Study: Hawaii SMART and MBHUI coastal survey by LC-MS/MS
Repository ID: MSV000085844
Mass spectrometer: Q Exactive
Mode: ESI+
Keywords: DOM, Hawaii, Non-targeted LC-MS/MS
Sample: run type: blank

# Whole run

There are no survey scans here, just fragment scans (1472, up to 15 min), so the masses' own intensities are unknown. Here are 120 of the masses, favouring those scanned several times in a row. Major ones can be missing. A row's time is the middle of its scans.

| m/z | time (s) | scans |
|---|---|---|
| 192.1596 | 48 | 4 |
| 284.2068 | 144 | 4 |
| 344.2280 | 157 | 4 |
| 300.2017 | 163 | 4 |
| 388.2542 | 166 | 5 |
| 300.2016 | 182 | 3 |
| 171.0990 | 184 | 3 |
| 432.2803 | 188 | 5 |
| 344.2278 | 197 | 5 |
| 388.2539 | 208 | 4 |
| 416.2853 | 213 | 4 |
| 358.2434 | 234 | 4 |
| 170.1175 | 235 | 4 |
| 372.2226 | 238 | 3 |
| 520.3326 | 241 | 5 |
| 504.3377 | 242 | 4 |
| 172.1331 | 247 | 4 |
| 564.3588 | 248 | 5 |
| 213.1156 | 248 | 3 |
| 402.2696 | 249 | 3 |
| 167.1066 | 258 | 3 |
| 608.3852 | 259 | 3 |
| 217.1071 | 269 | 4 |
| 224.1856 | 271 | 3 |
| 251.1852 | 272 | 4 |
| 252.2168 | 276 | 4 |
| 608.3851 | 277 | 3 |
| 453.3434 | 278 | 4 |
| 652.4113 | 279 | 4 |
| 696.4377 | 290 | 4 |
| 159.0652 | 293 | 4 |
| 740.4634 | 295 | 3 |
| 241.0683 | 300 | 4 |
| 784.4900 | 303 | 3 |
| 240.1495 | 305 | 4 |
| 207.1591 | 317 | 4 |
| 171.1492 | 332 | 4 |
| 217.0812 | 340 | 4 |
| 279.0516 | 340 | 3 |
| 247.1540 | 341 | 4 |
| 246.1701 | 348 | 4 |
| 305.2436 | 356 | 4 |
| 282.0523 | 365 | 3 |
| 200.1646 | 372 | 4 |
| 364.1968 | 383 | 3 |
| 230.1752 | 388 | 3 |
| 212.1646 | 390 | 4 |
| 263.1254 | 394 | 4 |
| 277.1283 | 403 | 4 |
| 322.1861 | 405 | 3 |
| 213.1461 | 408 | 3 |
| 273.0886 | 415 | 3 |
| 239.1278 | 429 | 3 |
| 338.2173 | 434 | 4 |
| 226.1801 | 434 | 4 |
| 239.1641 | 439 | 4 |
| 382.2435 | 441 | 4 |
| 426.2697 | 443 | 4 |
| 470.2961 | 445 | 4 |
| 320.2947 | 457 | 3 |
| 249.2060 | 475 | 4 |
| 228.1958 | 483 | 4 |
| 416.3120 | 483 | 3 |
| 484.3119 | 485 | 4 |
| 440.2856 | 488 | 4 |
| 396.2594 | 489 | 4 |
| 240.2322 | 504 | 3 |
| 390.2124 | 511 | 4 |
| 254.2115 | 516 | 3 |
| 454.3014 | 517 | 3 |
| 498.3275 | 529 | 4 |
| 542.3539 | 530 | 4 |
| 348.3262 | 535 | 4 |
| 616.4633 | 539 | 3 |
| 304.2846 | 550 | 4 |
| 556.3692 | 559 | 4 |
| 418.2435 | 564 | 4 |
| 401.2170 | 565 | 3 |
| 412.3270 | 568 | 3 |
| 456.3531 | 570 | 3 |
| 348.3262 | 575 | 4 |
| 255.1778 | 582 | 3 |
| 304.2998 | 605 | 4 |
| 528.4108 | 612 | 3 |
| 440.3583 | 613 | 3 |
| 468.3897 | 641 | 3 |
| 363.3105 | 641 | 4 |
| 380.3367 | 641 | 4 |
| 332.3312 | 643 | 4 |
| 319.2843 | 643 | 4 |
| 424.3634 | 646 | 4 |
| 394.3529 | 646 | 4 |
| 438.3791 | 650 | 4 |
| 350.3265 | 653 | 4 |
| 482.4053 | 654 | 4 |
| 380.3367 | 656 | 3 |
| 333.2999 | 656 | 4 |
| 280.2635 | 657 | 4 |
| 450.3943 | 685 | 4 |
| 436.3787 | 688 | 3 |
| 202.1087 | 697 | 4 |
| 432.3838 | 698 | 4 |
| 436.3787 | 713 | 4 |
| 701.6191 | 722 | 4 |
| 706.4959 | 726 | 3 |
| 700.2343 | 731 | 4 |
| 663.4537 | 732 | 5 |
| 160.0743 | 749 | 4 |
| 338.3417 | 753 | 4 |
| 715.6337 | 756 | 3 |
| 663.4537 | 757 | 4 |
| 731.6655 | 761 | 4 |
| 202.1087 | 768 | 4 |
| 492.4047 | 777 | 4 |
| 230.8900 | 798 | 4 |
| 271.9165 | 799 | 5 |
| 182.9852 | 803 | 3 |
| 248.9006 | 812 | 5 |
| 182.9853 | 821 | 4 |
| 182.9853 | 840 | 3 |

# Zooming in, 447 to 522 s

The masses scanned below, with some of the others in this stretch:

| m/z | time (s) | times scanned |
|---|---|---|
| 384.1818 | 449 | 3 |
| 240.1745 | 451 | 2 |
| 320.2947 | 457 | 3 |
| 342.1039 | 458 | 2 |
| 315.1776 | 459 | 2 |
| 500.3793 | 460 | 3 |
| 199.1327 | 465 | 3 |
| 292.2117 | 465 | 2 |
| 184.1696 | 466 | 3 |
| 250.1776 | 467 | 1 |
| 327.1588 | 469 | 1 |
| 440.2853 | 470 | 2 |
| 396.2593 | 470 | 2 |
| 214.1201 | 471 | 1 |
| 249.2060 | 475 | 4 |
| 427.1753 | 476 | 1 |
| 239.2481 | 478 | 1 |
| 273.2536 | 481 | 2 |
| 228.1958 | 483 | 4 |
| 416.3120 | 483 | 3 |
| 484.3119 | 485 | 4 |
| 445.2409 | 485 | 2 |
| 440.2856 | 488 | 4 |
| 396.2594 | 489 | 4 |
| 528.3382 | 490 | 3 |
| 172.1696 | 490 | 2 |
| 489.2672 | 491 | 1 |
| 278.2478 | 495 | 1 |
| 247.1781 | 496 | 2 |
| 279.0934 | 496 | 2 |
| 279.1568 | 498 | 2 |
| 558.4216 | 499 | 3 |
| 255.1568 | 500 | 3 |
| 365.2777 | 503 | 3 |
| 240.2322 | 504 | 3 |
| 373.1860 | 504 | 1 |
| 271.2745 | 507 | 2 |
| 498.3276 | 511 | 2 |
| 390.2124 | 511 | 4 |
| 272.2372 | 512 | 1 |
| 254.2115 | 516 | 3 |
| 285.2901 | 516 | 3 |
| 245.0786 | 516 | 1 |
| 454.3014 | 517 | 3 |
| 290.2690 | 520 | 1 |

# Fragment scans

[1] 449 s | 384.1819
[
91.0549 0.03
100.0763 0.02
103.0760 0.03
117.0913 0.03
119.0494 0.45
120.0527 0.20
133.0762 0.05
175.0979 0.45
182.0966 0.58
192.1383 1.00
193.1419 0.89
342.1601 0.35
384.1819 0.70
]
Composition C23H22N5O+; not identified further. This scan alone may not settle the call.

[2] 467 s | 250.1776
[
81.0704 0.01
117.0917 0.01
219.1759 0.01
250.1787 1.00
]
Composition C13H25NNaO2+; not identified further. Likely class: Fatty Acyls. Another ion of the same compound would help confirm this.
Annotated peaks: m/z 81.0704 C6H9+ | m/z 117.0917 C6H13O2+ | m/z 250.1787 C13H25NNaO2+ (precursor)

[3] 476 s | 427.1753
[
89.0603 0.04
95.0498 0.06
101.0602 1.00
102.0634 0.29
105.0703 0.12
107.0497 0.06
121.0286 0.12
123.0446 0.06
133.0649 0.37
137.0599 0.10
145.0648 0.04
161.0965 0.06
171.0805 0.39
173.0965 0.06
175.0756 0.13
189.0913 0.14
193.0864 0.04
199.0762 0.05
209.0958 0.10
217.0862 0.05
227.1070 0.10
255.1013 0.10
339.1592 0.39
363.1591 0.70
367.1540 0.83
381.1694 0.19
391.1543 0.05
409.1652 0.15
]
C24H27O7+; most likely C24H26O7 as [M+H]+. No structure assigned.
Annotated peaks: m/z 95.0498 C6H7O+ | m/z 101.0602 C5H9O2+ | m/z 105.0703 C8H9+ | m/z 107.0497 C7H7O+ | m/z 121.0286 C7H5O2+ | m/z 123.0446 C7H7O2+ | m/z 133.0649 C9H9O+ | m/z 137.0599 C8H9O2+ | m/z 161.0965 C11H13O+ | m/z 171.0805 C12H11O+ | m/z 173.0965 C12H13O+ | m/z 175.0756 C11H11O2+ | m/z 189.0913 C12H13O2+ | m/z 193.0864 C11H13O3+ | m/z 199.0762 C13H11O2+ | m/z 217.0862 C13H13O3+ | m/z 227.1070 C15H15O2+ | m/z 339.1592 C21H23O4+ (C3H4O3 lost) | m/z 391.1543 C24H23O5+ (2 H2O lost) | m/z 409.1652 C24H25O6+ (H2O lost)

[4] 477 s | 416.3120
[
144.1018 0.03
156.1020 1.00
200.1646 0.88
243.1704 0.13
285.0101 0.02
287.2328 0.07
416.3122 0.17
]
Tentative formulas, best first: C21H42N3O5+, score 0.81. Top candidate: [M+H]+ of C21H41N3O5. Under C21H42N3O5+: fragment formulas: 243.1704 C12H23N2O3+, 200.1646 C11H22NO2+, 156.1020 C8H14NO2+.

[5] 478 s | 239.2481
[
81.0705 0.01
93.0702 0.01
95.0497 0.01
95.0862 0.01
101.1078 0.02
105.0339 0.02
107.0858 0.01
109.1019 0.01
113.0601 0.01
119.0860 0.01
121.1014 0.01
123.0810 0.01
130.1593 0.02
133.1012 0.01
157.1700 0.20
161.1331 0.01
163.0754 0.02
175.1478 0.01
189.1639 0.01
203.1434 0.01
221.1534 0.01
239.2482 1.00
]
C15H31N2+; most likely C15H30N2 as [M+H]+. No structure assigned. Likely class: Organonitrogen compounds.
Annotated peaks: m/z 95.0862 C7H11+ | m/z 101.1078 C5H13N2+ | m/z 130.1593 C8H20N+ | m/z 157.1700 C9H21N2+ (C6H10 lost) | m/z 239.2482 C15H31N2+ (precursor)
Candidates for C15H30N2 [M+H]+, with the chance of each: CCCCN(C=NC1CCCCC1)CCCC (in silico) 0.18 | not listed 0.82

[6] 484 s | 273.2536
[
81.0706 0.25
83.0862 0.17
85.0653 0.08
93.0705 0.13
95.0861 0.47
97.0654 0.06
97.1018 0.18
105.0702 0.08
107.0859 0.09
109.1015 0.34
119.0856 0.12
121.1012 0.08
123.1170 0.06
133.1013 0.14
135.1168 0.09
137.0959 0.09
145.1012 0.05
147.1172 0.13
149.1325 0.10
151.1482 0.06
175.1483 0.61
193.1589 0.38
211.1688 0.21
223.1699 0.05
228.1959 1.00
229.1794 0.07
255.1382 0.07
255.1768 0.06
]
Tentative formulas, best first: C15H33N2O2+, score 0.35. Neutral losses: C2H7N to 228.1959. By mass alone: 151.1482 C11H19+, 123.1170 C9H15+, 109.1015 C8H13+, 97.1018 C7H13+, 85.0653 C5H9O+, 83.0862 C6H11+.

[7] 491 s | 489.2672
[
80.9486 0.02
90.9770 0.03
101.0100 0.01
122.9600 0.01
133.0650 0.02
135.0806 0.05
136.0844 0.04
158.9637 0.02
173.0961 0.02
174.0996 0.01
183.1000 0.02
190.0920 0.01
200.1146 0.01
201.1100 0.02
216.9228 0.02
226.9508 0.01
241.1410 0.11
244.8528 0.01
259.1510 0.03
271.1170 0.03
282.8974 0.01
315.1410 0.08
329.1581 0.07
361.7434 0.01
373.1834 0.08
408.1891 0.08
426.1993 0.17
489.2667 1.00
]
Composition C22H42NaO10+; not identified further. This scan alone may not settle the call.

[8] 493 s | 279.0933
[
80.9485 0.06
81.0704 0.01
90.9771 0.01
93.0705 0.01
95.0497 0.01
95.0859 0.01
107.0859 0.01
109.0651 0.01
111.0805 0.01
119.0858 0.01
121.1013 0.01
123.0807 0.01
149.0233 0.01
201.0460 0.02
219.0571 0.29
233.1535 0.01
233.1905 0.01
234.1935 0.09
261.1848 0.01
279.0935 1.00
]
Ion formula probably C18H16OP+.

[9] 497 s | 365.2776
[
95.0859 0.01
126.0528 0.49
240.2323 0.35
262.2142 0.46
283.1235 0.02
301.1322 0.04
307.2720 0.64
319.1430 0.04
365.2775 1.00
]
Composition C19H38N2NaO3+; not identified further. Likely class: Carboxylic acids and derivatives.
Annotated peaks: m/z 126.0528 C4H9NNaO2+ | m/z 240.2323 C15H30NO+ | m/z 262.2142 C15H29NNaO+ | m/z 365.2775 C19H38N2NaO3+ (precursor)

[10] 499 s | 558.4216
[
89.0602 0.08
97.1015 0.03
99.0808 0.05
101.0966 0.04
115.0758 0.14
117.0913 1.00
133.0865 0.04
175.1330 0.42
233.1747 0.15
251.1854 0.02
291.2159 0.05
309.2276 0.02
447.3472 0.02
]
Tentatively PPG (9), CC(O)COC(C)COC(C)COC(C)COC(C)COC(C)COC(C)COC(C)COC(C)CO (C27H56O10, [M+NH4]+). Likely class: Organooxygen compounds.
Annotated peaks: m/z 89.0602 C4H9O2+ | m/z 99.0808 C6H11O+ | m/z 101.0966 C6H13O+ | m/z 115.0758 C6H11O2+ | m/z 117.0913 C6H13O2+ | m/z 175.1330 C9H19O3+ | m/z 233.1747 C12H25O4+
Candidates for C27H56O10 [M+NH4]+, with the chance of each: PPG (9), CC(O)COC(C)COC(C)COC(C)COC(C)COC(C)COC(C)COC(C)COC(C)CO 0.67 | not listed 0.33

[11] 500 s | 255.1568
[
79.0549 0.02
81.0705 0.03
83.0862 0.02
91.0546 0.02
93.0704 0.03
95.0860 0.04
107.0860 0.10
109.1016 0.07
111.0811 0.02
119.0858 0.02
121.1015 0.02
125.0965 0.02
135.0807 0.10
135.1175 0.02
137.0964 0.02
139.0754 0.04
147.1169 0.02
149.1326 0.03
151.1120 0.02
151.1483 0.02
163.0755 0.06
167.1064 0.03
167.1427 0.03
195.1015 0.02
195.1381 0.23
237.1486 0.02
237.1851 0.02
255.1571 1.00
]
C12H24NaO4+; most likely C12H24O4 as [M+Na]+. No structure assigned.
Annotated peaks: m/z 79.0549 C6H7+ | m/z 81.0705 C6H9+ | m/z 83.0862 C6H11+ | m/z 91.0546 C7H7+ | m/z 93.0704 C7H9+ | m/z 95.0860 C7H11+ | m/z 107.0860 C8H11+ | m/z 109.1016 C8H13+ | m/z 111.0811 C7H11O+ | m/z 119.0858 C9H11+ | m/z 121.1015 C9H13+ | m/z 125.0965 C8H13O+ | m/z 135.0807 C9H11O+ | m/z 135.1175 C10H15+ | m/z 137.0964 C9H13O+ | m/z 139.0754 C8H11O2+ | m/z 147.1169 C11H15+ | m/z 149.1326 C11H17+ | m/z 151.1120 C10H15O+ | m/z 151.1483 C11H19+ | m/z 167.1064 C10H15O2+ | m/z 167.1427 C11H19O+ | m/z 195.1381 C12H19O2+ | m/z 255.1571 C12H24NaO4+ (precursor)

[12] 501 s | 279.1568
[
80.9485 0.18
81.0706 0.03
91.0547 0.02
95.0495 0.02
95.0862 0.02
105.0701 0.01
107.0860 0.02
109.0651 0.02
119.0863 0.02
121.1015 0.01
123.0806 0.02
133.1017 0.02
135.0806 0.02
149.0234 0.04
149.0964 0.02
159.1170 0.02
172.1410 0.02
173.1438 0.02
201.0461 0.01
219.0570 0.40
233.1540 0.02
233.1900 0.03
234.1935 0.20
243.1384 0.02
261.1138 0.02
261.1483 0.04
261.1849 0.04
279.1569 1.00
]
Ion formula probably C14H24NaO4+.

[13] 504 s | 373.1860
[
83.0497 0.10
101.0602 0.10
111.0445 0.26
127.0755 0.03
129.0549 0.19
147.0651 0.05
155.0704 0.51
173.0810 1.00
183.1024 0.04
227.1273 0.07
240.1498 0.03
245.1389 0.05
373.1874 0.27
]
C18H29O8+; most likely C18H28O8 as [M+H]+. No structure assigned.
Annotated peaks: m/z 83.0497 C5H7O+ | m/z 101.0602 C5H9O2+ | m/z 111.0445 C6H7O2+ | m/z 129.0549 C6H9O3+ | m/z 147.0651 C6H11O4+ | m/z 155.0704 C8H11O3+ | m/z 173.0810 C8H13O4+ | m/z 245.1389 C12H21O5+ | m/z 373.1874 C18H29O8+ (precursor)
Candidates for C18H28O8 [M+H]+, with the chance of each: O=C1CCCCC(=O)OCCOC(=O)CCCCC(=O)OCCCCO1 (in silico) 0.12 | O=C1CCCCC(=O)OCCCCOC(=O)CCC(=O)OCCCCO1 (in silico) 0.03 | not listed 0.85

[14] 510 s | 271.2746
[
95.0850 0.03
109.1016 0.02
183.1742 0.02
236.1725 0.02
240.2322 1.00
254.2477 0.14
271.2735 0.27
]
[M+H]+ of C16H34N2O; a weak lead is N-[3-(methylamino)propyl]dodecanamide, CCCCCCCCCCCC(=O)NCCCNC or something close to it.
Annotated peaks: m/z 240.2322 C15H30NO+ (CH5N lost) | m/z 254.2477 C16H32NO+ (NH3 lost) | m/z 271.2735 C16H35N2O+ (precursor)

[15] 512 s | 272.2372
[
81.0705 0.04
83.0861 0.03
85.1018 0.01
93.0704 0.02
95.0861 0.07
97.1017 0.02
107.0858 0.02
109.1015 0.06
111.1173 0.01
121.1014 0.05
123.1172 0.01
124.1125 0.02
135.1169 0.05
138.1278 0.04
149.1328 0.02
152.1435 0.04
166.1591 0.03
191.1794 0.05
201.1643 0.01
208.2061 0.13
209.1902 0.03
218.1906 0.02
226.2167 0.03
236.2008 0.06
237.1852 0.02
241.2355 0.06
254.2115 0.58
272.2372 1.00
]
By mass alone: 152.1435 C10H18N+, 138.1278 C9H16N+, 135.1169 C10H15+, 121.1014 C9H13+, 109.1015 C8H13+, 95.0861 C7H11+, 81.0705 C6H9+.

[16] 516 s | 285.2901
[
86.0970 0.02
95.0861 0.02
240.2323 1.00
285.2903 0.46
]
Likely N-[3-(Dimethylamino)propyl]dodecanamide, CCCCCCCCCCCC(=O)NCCCN(C)C or a close isomer (C17H36N2O, [M+H]+). Likely class: Fatty Acyls.
Annotated peaks: m/z 240.2323 C15H30NO+ (C2H7N lost) | m/z 285.2903 C17H37N2O+ (precursor)

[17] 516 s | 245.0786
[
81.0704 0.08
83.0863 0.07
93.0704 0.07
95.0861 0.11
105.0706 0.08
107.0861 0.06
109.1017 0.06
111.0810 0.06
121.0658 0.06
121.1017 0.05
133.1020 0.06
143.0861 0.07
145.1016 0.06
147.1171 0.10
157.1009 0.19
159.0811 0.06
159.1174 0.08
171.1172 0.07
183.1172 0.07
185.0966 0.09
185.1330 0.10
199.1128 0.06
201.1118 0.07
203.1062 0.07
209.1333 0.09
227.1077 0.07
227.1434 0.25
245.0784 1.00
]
C12H14NaO4+; most likely C12H14O4 as [M+Na]+. No structure assigned.

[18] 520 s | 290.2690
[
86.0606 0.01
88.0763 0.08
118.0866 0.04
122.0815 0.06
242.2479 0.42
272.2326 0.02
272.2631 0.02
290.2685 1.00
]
C16H36NO3+; most likely C16H35NO3 as [M+H]+. No structure assigned. Likely class: Organonitrogen compounds.
Annotated peaks: m/z 88.0763 C4H10NO+ | m/z 118.0866 C5H12NO2+ | m/z 122.0815 C4H12NO3+ | m/z 242.2479 C15H32NO+ (CH4O2 lost) | m/z 290.2685 C16H36NO3+ (precursor)
Candidates for C16H35NO3 [M+H]+, with the chance of each: N,N-bis(2-hydroxyethyl)dodecan-1-amine oxide, CCCCCCCCCCCC[N+]([O-])(CCO)CCO 0.46 | not listed 0.54

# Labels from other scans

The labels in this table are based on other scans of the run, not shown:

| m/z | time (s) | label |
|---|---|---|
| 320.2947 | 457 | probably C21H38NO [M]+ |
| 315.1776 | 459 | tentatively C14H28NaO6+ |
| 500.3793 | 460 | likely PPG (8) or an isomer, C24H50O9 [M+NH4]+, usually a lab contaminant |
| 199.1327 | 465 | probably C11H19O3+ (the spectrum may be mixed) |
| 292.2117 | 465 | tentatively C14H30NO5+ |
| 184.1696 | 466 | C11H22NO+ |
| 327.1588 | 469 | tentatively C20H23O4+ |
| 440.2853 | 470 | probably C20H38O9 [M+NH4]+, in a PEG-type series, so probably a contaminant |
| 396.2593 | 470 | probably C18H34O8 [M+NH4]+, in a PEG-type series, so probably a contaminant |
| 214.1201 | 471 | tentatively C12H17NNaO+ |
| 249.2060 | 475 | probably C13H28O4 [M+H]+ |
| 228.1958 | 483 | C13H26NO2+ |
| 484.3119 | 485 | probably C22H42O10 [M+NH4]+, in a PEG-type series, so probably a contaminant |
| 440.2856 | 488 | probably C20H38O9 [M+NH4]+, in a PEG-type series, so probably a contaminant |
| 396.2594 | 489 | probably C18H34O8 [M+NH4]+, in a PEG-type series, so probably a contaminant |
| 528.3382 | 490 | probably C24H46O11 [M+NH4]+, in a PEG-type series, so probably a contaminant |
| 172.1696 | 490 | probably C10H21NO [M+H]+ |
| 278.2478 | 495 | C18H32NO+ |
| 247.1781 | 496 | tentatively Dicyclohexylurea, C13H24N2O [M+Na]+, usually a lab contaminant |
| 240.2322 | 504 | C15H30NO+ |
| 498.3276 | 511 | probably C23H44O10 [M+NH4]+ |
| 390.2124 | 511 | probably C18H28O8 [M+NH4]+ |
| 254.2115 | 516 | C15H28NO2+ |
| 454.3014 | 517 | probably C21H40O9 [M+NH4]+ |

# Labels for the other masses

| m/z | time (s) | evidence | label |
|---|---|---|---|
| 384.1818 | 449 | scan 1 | probably C23H22N5O+ |
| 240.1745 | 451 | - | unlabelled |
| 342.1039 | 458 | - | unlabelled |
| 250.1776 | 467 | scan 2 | probably C13H25NNaO2+ |
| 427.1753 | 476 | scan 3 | probably C24H26O7 [M+H]+ |
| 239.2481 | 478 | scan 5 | probably C15H30N2 [M+H]+ |
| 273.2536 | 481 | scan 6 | unlabelled |
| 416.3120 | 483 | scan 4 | unlabelled |
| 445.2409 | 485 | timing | probably [M+Na]+ of the molecule that gives 440.2856 (C20H38O9), in a PEG-type series, so probably a contaminant |
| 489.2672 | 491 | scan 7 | probably C22H42NaO10+ |
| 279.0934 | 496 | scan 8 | tentatively C18H16OP+ |
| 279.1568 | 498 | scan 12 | tentatively C14H24NaO4+ |
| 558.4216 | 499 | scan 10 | tentatively PPG (9), C27H56O10 [M+NH4]+, usually a lab contaminant |
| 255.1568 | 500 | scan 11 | probably C12H24O4 [M+Na]+ |
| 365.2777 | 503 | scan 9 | C19H38N2NaO3+ |
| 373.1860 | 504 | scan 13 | probably C18H28O8 [M+H]+ |
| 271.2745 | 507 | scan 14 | tentatively N-[3-(methylamino)propyl]dodecanamide or an isomer, C16H34N2O [M+H]+, usually a lab contaminant |
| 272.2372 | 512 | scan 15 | unlabelled |
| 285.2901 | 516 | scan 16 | likely N-[3-(Dimethylamino)propyl]dodecanamide or an isomer, C17H36N2O [M+H]+, usually a lab contaminant |
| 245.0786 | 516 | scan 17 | probably C12H14O4 [M+Na]+ |
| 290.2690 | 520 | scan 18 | probably C16H35NO3 [M+H]+ |

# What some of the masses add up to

- At 488 s, 2 masses probably come from one molecule, C20H38O9, in a PEG-type series, so probably a contaminant: 440.2856 [M+NH4]+ and 445.2409 [M+Na]+.